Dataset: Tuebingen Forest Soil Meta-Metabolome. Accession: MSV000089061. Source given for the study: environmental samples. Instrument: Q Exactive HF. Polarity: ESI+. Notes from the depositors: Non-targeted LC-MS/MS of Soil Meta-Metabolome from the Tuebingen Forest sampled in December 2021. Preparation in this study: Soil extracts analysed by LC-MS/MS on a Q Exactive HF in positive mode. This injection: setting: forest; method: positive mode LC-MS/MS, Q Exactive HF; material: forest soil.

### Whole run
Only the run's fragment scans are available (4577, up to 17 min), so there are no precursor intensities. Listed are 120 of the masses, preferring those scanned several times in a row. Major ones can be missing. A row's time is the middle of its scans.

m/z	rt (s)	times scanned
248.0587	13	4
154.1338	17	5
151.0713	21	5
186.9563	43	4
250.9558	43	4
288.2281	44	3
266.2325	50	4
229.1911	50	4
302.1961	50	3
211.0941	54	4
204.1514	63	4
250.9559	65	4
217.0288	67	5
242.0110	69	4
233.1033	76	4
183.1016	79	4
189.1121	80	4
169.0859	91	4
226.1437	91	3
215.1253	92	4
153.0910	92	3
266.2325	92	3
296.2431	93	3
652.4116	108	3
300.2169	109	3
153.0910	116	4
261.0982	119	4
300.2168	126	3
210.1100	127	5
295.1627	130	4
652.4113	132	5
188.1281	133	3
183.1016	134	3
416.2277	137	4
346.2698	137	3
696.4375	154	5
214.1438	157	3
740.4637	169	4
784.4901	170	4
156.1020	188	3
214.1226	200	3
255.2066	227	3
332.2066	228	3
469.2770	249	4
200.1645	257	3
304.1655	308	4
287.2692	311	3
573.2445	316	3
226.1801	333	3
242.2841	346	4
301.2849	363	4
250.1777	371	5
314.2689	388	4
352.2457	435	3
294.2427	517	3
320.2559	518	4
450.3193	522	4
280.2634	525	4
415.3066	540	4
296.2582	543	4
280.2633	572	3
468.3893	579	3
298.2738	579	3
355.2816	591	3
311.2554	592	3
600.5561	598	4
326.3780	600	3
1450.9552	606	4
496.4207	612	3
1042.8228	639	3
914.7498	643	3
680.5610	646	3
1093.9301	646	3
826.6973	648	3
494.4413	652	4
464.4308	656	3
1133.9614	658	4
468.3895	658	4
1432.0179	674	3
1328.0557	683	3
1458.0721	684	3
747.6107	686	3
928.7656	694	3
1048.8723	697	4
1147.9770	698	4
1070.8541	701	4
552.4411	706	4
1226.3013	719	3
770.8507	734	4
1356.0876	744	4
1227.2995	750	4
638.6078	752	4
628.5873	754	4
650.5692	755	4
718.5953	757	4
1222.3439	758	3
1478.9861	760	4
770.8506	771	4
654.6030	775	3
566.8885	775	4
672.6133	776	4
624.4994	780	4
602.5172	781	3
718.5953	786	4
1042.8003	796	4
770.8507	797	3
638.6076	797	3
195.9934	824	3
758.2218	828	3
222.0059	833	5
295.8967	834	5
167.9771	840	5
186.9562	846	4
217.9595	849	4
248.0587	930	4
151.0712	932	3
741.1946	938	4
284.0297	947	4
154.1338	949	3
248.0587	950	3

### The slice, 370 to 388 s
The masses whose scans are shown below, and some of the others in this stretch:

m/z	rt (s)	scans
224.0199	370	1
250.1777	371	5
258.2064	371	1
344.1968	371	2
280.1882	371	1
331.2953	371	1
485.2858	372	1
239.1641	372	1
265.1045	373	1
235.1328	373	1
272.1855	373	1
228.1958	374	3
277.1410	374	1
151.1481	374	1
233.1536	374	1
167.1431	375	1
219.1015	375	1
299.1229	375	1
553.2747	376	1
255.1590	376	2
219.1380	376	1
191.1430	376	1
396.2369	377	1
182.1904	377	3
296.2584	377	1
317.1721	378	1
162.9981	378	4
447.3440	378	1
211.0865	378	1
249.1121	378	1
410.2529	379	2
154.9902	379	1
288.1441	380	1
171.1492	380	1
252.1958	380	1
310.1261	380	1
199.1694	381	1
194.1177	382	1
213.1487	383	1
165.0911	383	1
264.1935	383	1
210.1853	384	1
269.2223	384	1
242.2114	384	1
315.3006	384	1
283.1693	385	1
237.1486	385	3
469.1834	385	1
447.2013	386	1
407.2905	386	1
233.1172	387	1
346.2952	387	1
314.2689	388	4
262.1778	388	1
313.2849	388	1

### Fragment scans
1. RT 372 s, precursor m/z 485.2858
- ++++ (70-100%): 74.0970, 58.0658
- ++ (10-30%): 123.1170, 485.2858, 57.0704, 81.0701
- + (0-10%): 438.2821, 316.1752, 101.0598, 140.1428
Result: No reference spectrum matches. Formula: undetermined. Fragments with one fitting formula: 123.1170 C9H15+, 101.0598 C5H9O2+, 81.0701 C6H9+, 74.0970 C4H12N+, 57.0704 C4H9+.

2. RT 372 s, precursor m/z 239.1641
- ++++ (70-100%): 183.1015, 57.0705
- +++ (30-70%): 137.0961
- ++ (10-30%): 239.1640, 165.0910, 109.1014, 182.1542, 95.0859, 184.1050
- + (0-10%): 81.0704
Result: Ion C14H23O3+, likely [M+H]+ of C14H22O3; structure open.
Peak formulas, by exact mass: m/z 57.0705 C4H9+ | m/z 81.0704 C6H9+ | m/z 95.0859 C7H11+ | m/z 109.1014 C8H13+ | m/z 137.0961 C9H13O+ | m/z 165.0910 C10H13O2+ | m/z 183.1015 C10H15O3+ | m/z 239.1640 C14H23O3+ (precursor)

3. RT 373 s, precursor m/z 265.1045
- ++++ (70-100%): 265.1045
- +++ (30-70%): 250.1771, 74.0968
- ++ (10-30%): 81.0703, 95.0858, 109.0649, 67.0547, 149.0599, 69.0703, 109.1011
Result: Ion formula probably C12H18NaO5+. This ion alone may not settle the call.
Peak formulas, by exact mass: m/z 67.0547 C5H7+ | m/z 69.0703 C5H9+ | m/z 81.0703 C6H9+ | m/z 95.0858 C7H11+ | m/z 109.0649 C7H9O+ | m/z 109.1011 C8H13+ | m/z 149.0599 C9H9O2+ | m/z 265.1045 C12H18NaO5+ (precursor)

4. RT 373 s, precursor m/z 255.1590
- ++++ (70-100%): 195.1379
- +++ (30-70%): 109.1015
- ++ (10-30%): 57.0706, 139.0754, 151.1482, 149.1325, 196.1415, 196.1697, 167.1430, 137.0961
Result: Ion C14H23O4+, likely [M+H]+ of C14H22O4; structure open.
Peak formulas, by exact mass: m/z 57.0706 C4H9+ | m/z 109.1015 C8H13+ | m/z 137.0961 C9H13O+ | m/z 139.0754 C8H11O2+ | m/z 149.1325 C11H17+ | m/z 151.1482 C11H19+ | m/z 167.1430 C11H19O+ | m/z 195.1379 C12H19O2+

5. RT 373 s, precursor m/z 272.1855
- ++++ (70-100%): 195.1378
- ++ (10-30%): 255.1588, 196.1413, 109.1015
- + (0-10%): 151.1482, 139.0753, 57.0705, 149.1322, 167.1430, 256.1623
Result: Ion C14H26NO4+, likely [M+NH4]+ of C14H22O4; structure open.
Peak formulas, by exact mass: m/z 57.0705 C4H9+ | m/z 109.1015 C8H13+ | m/z 139.0753 C8H11O2+ | m/z 149.1322 C11H17+ | m/z 151.1482 C11H19+ | m/z 167.1430 C11H19O+ | m/z 195.1378 C12H19O2+
Chance of each structure for C14H22O4 [M+NH4]+: CCC1(C(C)C)OC(=O)C(=C(C)OC(C)=O)C1C, p=0.17 | CC(C)(C)CC(C)(C)C1=CC(=O)OC1CC(=O)O, p=0.06 | CCC1(CC)OC(=O)C(=C(C)OC(C)=O)C1(C)C, p=0.05 | other, p=0.72

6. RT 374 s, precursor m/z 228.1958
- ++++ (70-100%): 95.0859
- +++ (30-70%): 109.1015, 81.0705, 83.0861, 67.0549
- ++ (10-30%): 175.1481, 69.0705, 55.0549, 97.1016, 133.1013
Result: Composition C13H26NO2+; not identified further. Likely class: Fatty Acyls.
Peak formulas, by exact mass: m/z 55.0549 C4H7+ | m/z 67.0549 C5H7+ | m/z 69.0705 C5H9+ | m/z 81.0705 C6H9+ | m/z 83.0861 C6H11+ | m/z 95.0859 C7H11+ | m/z 97.1016 C7H13+ | m/z 109.1015 C8H13+ | m/z 133.1013 C10H13+ | m/z 175.1481 C13H19+

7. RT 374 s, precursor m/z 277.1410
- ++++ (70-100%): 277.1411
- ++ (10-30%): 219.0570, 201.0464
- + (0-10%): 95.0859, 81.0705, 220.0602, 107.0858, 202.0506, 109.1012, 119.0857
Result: Appears at about the same time as scan 4, and together they fit one molecule, C14H22O4, as [M+H]+ there and [M+Na]+ here. So this ion is probably C14H22NaO4+.

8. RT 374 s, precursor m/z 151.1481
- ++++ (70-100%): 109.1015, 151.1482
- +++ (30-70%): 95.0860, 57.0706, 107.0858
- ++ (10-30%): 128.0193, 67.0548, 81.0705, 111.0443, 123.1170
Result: Composition C11H19+; not identified further.
Peak formulas, by exact mass: m/z 57.0706 C4H9+ | m/z 67.0548 C5H7+ | m/z 81.0705 C6H9+ | m/z 95.0860 C7H11+ | m/z 107.0858 C8H11+ | m/z 109.1015 C8H13+ | m/z 123.1170 C9H15+ | m/z 151.1482 C11H19+ (precursor)

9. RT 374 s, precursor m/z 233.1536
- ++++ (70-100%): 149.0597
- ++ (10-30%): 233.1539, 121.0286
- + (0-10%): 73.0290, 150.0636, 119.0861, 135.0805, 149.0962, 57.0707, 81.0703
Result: Composition C15H21O2+; not identified further.
Peak formulas, by exact mass: m/z 57.0707 C4H9+ | m/z 73.0290 C3H5O2+ | m/z 81.0703 C6H9+ | m/z 119.0861 C9H11+ | m/z 121.0286 C7H5O2+ | m/z 135.0805 C9H11O+ | m/z 149.0597 C9H9O2+ | m/z 149.0962 C10H13O+ | m/z 233.1539 C15H21O2+ (precursor)

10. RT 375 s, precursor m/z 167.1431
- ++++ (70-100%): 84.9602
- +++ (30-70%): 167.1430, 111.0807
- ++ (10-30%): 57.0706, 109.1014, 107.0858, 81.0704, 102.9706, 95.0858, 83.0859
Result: Ion C11H19O+, likely [M+H]+ of C11H18O; structure open.
Peak formulas, by exact mass: m/z 57.0706 C4H9+ | m/z 81.0704 C6H9+ | m/z 83.0859 C6H11+ | m/z 95.0858 C7H11+ | m/z 107.0858 C8H11+ | m/z 109.1014 C8H13+ | m/z 111.0807 C7H11O+ | m/z 167.1430 C11H19O+ (precursor)

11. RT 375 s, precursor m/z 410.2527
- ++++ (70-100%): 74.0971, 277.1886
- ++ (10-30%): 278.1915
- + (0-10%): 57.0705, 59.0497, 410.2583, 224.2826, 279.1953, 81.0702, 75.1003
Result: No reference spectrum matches. Tentative formulas, best first: C22H36NO6+ 0.35. Fragments with one fitting formula: 74.0971 C4H12N+, 59.0497 C3H7O+, 57.0705 C4H9+.

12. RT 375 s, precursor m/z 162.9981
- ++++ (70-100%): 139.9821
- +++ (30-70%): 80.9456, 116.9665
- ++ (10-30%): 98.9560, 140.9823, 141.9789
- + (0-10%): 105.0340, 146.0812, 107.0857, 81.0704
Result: Likely inorganic or metal-containing ion.

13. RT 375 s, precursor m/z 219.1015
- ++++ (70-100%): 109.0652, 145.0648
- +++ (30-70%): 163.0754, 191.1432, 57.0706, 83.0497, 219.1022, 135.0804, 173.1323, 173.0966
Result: Composition C13H15O3+; not identified further.
Peak formulas, by exact mass: m/z 57.0706 C4H9+ | m/z 83.0497 C5H7O+ | m/z 109.0652 C7H9O+ | m/z 135.0804 C9H11O+ | m/z 145.0648 C10H9O+ | m/z 163.0754 C10H11O2+ | m/z 173.0966 C12H13O+ | m/z 219.1022 C13H15O3+ (precursor)

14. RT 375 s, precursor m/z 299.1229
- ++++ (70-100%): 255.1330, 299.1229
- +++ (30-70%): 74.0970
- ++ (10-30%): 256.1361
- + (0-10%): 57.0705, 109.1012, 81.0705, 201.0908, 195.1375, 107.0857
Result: Appears at about the same time as scan 4, and the two masses fit one molecule, C14H22O4, as [M+H]+ there and [M+2Na-H]+ here. Going by this scan only: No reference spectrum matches. Formula: undetermined. Mass differences fit CO2 to 255.1330. Fragments with one fitting formula: 74.0970 C4H12N+, 57.0705 C4H9+.

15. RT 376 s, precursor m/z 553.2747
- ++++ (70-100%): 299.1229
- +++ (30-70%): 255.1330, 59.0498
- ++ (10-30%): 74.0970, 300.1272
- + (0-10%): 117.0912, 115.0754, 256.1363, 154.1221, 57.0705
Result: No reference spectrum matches. Formula: undetermined. Fragments with one fitting formula: 117.0912 C6H13O2+, 115.0754 C6H11O2+, 74.0970 C4H12N+.

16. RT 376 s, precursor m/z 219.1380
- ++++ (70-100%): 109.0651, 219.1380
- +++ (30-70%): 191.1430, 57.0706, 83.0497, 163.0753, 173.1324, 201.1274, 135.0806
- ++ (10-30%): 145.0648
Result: Composition C14H19O2+; not identified further.
Peak formulas, by exact mass: m/z 57.0706 C4H9+ | m/z 83.0497 C5H7O+ | m/z 109.0651 C7H9O+ | m/z 135.0806 C9H11O+ | m/z 145.0648 C10H9O+ | m/z 163.0753 C10H11O2+ | m/z 173.1324 C13H17+ | m/z 191.1430 C13H19O+ | m/z 201.1274 C14H17O+ | m/z 219.1380 C14H19O2+ (precursor)

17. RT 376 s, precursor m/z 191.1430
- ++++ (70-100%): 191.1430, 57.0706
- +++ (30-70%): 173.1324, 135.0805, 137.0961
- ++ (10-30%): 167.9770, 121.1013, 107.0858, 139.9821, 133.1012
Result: Composition C13H19O+; not identified further.
Peak formulas, by exact mass: m/z 57.0706 C4H9+ | m/z 107.0858 C8H11+ | m/z 121.1013 C9H13+ | m/z 133.1012 C10H13+ | m/z 135.0805 C9H11O+ | m/z 137.0961 C9H13O+ | m/z 173.1324 C13H17+ | m/z 191.1430 C13H19O+ (precursor)
Chance of each structure: 4-[(E)-but-2-enylidene]-3,5,5-trimethylcyclohex-2-en-1-one, CC=CC=C1C(C)=CC(=O)CC1(C)C as [M+H]+, p=0.19 | CC1=CC(=O)CC(C)(C)C1C=CC(C)O as [M+H-H2O]+, p=0.03 | other, p=0.78

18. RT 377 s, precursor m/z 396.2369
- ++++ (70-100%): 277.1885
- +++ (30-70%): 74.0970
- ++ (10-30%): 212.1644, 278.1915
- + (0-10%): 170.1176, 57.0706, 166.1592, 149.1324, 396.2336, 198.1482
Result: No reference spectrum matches. Tentative formulas, best first: C21H34NO6+ 0.21. Fragments with one fitting formula: 170.1176 C9H16NO2+, 74.0970 C4H12N+.

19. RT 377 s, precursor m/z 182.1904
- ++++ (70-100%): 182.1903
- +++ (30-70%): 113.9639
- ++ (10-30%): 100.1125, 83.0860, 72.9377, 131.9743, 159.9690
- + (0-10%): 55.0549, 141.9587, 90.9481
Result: Ion formula probably C12H24N+.

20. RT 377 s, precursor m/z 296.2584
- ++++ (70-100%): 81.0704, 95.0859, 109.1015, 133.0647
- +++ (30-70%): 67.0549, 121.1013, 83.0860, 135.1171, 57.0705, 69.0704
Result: Composition C18H34NO2+; not identified further.
Peak formulas, by exact mass: m/z 57.0705 C4H9+ | m/z 67.0549 C5H7+ | m/z 69.0704 C5H9+ | m/z 81.0704 C6H9+ | m/z 83.0860 C6H11+ | m/z 95.0859 C7H11+ | m/z 109.1015 C8H13+ | m/z 121.1013 C9H13+ | m/z 133.0647 C9H9O+ | m/z 135.1171 C10H15+

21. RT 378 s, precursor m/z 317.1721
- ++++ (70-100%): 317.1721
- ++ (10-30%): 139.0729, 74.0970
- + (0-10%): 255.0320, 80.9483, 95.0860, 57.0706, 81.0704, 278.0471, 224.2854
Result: Ion formula probably C17H26NaO4+.
Peak formulas, by exact mass: m/z 57.0706 C4H9+ | m/z 81.0704 C6H9+ | m/z 95.0860 C7H11+ | m/z 139.0729 C6H12NaO2+ | m/z 317.1721 C17H26NaO4+ (precursor)

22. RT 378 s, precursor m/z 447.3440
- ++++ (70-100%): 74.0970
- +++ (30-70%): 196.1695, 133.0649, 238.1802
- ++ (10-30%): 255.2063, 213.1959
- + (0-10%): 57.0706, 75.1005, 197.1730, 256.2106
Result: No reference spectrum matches. Formula: undetermined. Fragments with one fitting formula: 133.0649 C9H9O+, 74.0970 C4H12N+.

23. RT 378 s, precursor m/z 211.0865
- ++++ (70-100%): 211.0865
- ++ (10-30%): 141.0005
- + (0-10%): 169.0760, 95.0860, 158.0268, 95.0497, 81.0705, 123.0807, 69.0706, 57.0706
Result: Ion formula probably C13H11N2O+. The call may need more than this one scan.

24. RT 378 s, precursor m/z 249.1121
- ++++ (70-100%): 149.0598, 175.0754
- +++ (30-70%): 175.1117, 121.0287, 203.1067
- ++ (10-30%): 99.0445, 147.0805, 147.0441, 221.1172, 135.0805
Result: Ion C14H17O4+, likely [M+H]+ of C14H16O4; structure open.
Peak formulas, by exact mass: m/z 99.0445 C5H7O2+ | m/z 121.0287 C7H5O2+ | m/z 135.0805 C9H11O+ | m/z 147.0441 C9H7O2+ | m/z 147.0805 C10H11O+ | m/z 149.0598 C9H9O2+ | m/z 175.0754 C11H11O2+ | m/z 175.1117 C12H15O+ | m/z 203.1067 C13H15O2+ | m/z 221.1172 C13H17O3+

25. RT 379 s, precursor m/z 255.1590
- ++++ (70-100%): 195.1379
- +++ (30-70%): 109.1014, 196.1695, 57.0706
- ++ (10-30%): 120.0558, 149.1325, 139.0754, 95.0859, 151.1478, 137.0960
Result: Ion C14H23O4+, likely [M+H]+ of C14H22O4; structure open.
Peak formulas, by exact mass: m/z 57.0706 C4H9+ | m/z 95.0859 C7H11+ | m/z 109.1014 C8H13+ | m/z 137.0960 C9H13O+ | m/z 139.0754 C8H11O2+ | m/z 149.1325 C11H17+ | m/z 151.1478 C11H19+ | m/z 195.1379 C12H19O2+

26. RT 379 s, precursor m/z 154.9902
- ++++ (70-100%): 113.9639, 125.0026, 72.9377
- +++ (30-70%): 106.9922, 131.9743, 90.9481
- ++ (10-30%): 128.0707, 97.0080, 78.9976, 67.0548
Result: Probably not a sample metabolite as such: iron adduct ion, FeC4H7N2O+.

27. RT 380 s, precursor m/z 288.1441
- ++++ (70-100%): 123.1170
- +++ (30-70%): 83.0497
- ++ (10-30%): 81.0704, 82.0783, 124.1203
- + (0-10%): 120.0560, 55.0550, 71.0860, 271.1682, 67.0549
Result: Ion formula probably C13H22NO6+.
Peak formulas, by exact mass: m/z 55.0550 C4H7+ | m/z 67.0549 C5H7+ | m/z 71.0860 C5H11+ | m/z 81.0704 C6H9+ | m/z 83.0497 C5H7O+ | m/z 123.1170 C9H15+

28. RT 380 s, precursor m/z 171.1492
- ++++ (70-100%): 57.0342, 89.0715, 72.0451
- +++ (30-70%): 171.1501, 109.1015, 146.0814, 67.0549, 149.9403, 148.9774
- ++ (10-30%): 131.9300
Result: Ion C9H19N2O+, likely [M+H]+ of C9H18N2O; structure open.
Peak formulas, by exact mass: m/z 57.0342 C3H5O+ | m/z 67.0549 C5H7+ | m/z 72.0451 C3H6NO+ | m/z 89.0715 C3H9N2O+ | m/z 109.1015 C8H13+ | m/z 171.1501 C9H19N2O+ (precursor)

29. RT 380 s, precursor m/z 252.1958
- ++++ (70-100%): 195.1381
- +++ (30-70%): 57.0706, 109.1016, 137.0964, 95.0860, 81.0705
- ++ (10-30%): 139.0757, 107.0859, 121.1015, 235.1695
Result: Ion C15H26NO2+, likely [M+NH4]+ of C15H22O2; structure open.
Peak formulas, by exact mass: m/z 57.0706 C4H9+ | m/z 81.0705 C6H9+ | m/z 95.0860 C7H11+ | m/z 107.0859 C8H11+ | m/z 109.1016 C8H13+ | m/z 121.1015 C9H13+ | m/z 137.0964 C9H13O+ | m/z 139.0757 C8H11O2+ | m/z 195.1381 C12H19O2+ | m/z 235.1695 C15H23O2+
Chance of each structure for C15H22O2 [M+NH4]+: Polygodial, CC1(C)CCCC2(C)C(C=O)C(C=O)=CCC12, p=0.12 | other, p=0.88

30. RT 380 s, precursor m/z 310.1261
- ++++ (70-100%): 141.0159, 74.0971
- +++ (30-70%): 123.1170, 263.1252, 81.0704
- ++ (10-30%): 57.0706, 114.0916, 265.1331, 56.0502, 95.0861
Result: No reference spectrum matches. Tentative formulas, best first: C13H21NNaO6+ 0.09. Fragments with one fitting formula: 123.1170 C9H15+, 114.0916 C6H12NO+, 95.0861 C7H11+, 81.0704 C6H9+, 74.0971 C4H12N+.

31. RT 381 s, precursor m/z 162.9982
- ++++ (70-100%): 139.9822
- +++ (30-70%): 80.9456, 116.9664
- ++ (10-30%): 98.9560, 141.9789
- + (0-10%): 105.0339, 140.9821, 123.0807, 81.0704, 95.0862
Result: Likely inorganic or metal-containing ion.

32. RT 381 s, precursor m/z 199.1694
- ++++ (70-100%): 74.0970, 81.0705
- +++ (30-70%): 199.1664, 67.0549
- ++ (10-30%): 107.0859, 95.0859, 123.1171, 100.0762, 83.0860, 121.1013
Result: Ion C12H23O2+, likely [M+H]+ of C12H22O2; structure open.
Peak formulas, by exact mass: m/z 67.0549 C5H7+ | m/z 81.0705 C6H9+ | m/z 83.0860 C6H11+ | m/z 95.0859 C7H11+ | m/z 107.0859 C8H11+ | m/z 121.1013 C9H13+ | m/z 123.1171 C9H15+

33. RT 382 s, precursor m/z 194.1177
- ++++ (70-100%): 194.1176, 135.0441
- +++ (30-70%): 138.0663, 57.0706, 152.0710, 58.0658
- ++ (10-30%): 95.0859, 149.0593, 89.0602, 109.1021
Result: Composition C11H16NO2+; not identified further.
Peak formulas, by exact mass: m/z 57.0706 C4H9+ | m/z 58.0658 C3H8N+ | m/z 95.0859 C7H11+ | m/z 109.1021 C8H13+ | m/z 135.0441 C8H7O2+ | m/z 149.0593 C9H9O2+ | m/z 152.0710 C8H10NO2+ | m/z 194.1176 C11H16NO2+ (precursor)

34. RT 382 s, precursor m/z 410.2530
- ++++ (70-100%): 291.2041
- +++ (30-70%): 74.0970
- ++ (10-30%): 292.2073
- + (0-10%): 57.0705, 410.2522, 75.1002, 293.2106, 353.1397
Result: Ion formula probably C22H36NO6+. This ion alone may not settle the call.
Peak formulas, by exact mass: m/z 57.0705 C4H9+ | m/z 74.0970 C4H12N+ | m/z 410.2522 C22H36NO6+ (precursor)

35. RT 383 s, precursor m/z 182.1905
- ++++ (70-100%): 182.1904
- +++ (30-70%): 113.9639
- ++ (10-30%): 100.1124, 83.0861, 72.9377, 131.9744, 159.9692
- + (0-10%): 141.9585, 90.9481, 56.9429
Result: Ion formula probably C12H24N+.

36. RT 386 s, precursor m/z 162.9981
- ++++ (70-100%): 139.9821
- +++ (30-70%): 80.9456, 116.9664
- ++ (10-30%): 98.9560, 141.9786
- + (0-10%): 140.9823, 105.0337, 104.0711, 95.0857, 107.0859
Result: Likely inorganic or metal-containing ion.

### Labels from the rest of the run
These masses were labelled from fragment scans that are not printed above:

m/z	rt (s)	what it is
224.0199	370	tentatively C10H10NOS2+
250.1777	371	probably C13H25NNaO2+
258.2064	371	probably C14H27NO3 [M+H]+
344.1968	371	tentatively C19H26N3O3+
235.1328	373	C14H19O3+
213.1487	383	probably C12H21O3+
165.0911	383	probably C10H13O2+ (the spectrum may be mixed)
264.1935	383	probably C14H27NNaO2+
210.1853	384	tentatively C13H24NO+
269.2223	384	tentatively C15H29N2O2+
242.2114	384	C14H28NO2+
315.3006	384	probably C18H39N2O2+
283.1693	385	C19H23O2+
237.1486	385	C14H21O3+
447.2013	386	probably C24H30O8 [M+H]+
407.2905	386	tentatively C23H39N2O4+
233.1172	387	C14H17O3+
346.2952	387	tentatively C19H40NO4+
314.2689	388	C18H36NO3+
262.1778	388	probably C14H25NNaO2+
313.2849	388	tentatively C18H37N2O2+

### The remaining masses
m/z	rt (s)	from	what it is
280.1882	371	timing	probably [M+Na]+ of the molecule that gives 258.2064 (C14H27NO3)
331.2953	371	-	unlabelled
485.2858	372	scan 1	unlabelled
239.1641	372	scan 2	probably C14H22O3 [M+H]+
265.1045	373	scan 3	tentatively C12H18NaO5+
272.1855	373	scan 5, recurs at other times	probably C14H22O4 [M+NH4]+ (perhaps background, or a peak's tail)
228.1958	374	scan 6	C13H26NO2+
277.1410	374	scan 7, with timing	probably [M+Na]+ of the molecule that gives 255.1590 (C14H22O4)
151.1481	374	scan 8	C11H19+
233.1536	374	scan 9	C15H21O2+
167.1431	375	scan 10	probably C11H18O [M+H]+
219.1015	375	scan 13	C13H15O3+
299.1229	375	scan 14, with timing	probably [M+2Na-H]+ of the molecule that gives 255.1590 (C14H22O4)
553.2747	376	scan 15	unlabelled
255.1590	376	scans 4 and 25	probably C14H22O4 [M+H]+
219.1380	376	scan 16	C14H19O2+
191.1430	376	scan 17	C13H19O+
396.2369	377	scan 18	unlabelled
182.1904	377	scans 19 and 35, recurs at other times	tentatively C12H24N+ (perhaps background, or a peak's tail)
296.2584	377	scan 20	C18H34NO2+
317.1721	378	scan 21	tentatively C17H26NaO4+
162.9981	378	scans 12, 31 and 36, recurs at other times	probably an inorganic or metal-containing ion (perhaps background, or a peak's tail)
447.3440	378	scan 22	unlabelled
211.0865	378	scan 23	tentatively C13H11N2O+
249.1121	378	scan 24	probably C14H16O4 [M+H]+
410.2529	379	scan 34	tentatively C22H36NO6+
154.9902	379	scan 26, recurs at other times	probably an iron adduct ion (perhaps background, or a peak's tail)
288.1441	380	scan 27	tentatively C13H22NO6+
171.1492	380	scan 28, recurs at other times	probably C9H18N2O [M+H]+ (perhaps background, or a peak's tail)
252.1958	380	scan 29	probably C15H22O2 [M+NH4]+
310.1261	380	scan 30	unlabelled
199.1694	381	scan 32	probably C12H22O2 [M+H]+
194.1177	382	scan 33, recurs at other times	C11H16NO2+ (perhaps background, or a peak's tail)
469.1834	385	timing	probably [M+Na]+ of the molecule that gives 447.2013 (C24H30O8)

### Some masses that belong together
- At 371 s, 2 masses probably come from one molecule, C14H27NO3: 258.2064 [M+H]+ and 280.1882 [M+Na]+.
- At 376 s, 3 masses probably come from one molecule, C14H22O4: 255.1590 [M+H]+, 277.1410 [M+Na]+ and 299.1229 [M+2Na-H]+.
- At 386 s, 2 masses probably come from one molecule, C24H30O8: 447.2013 [M+H]+ and 469.1834 [M+Na]+.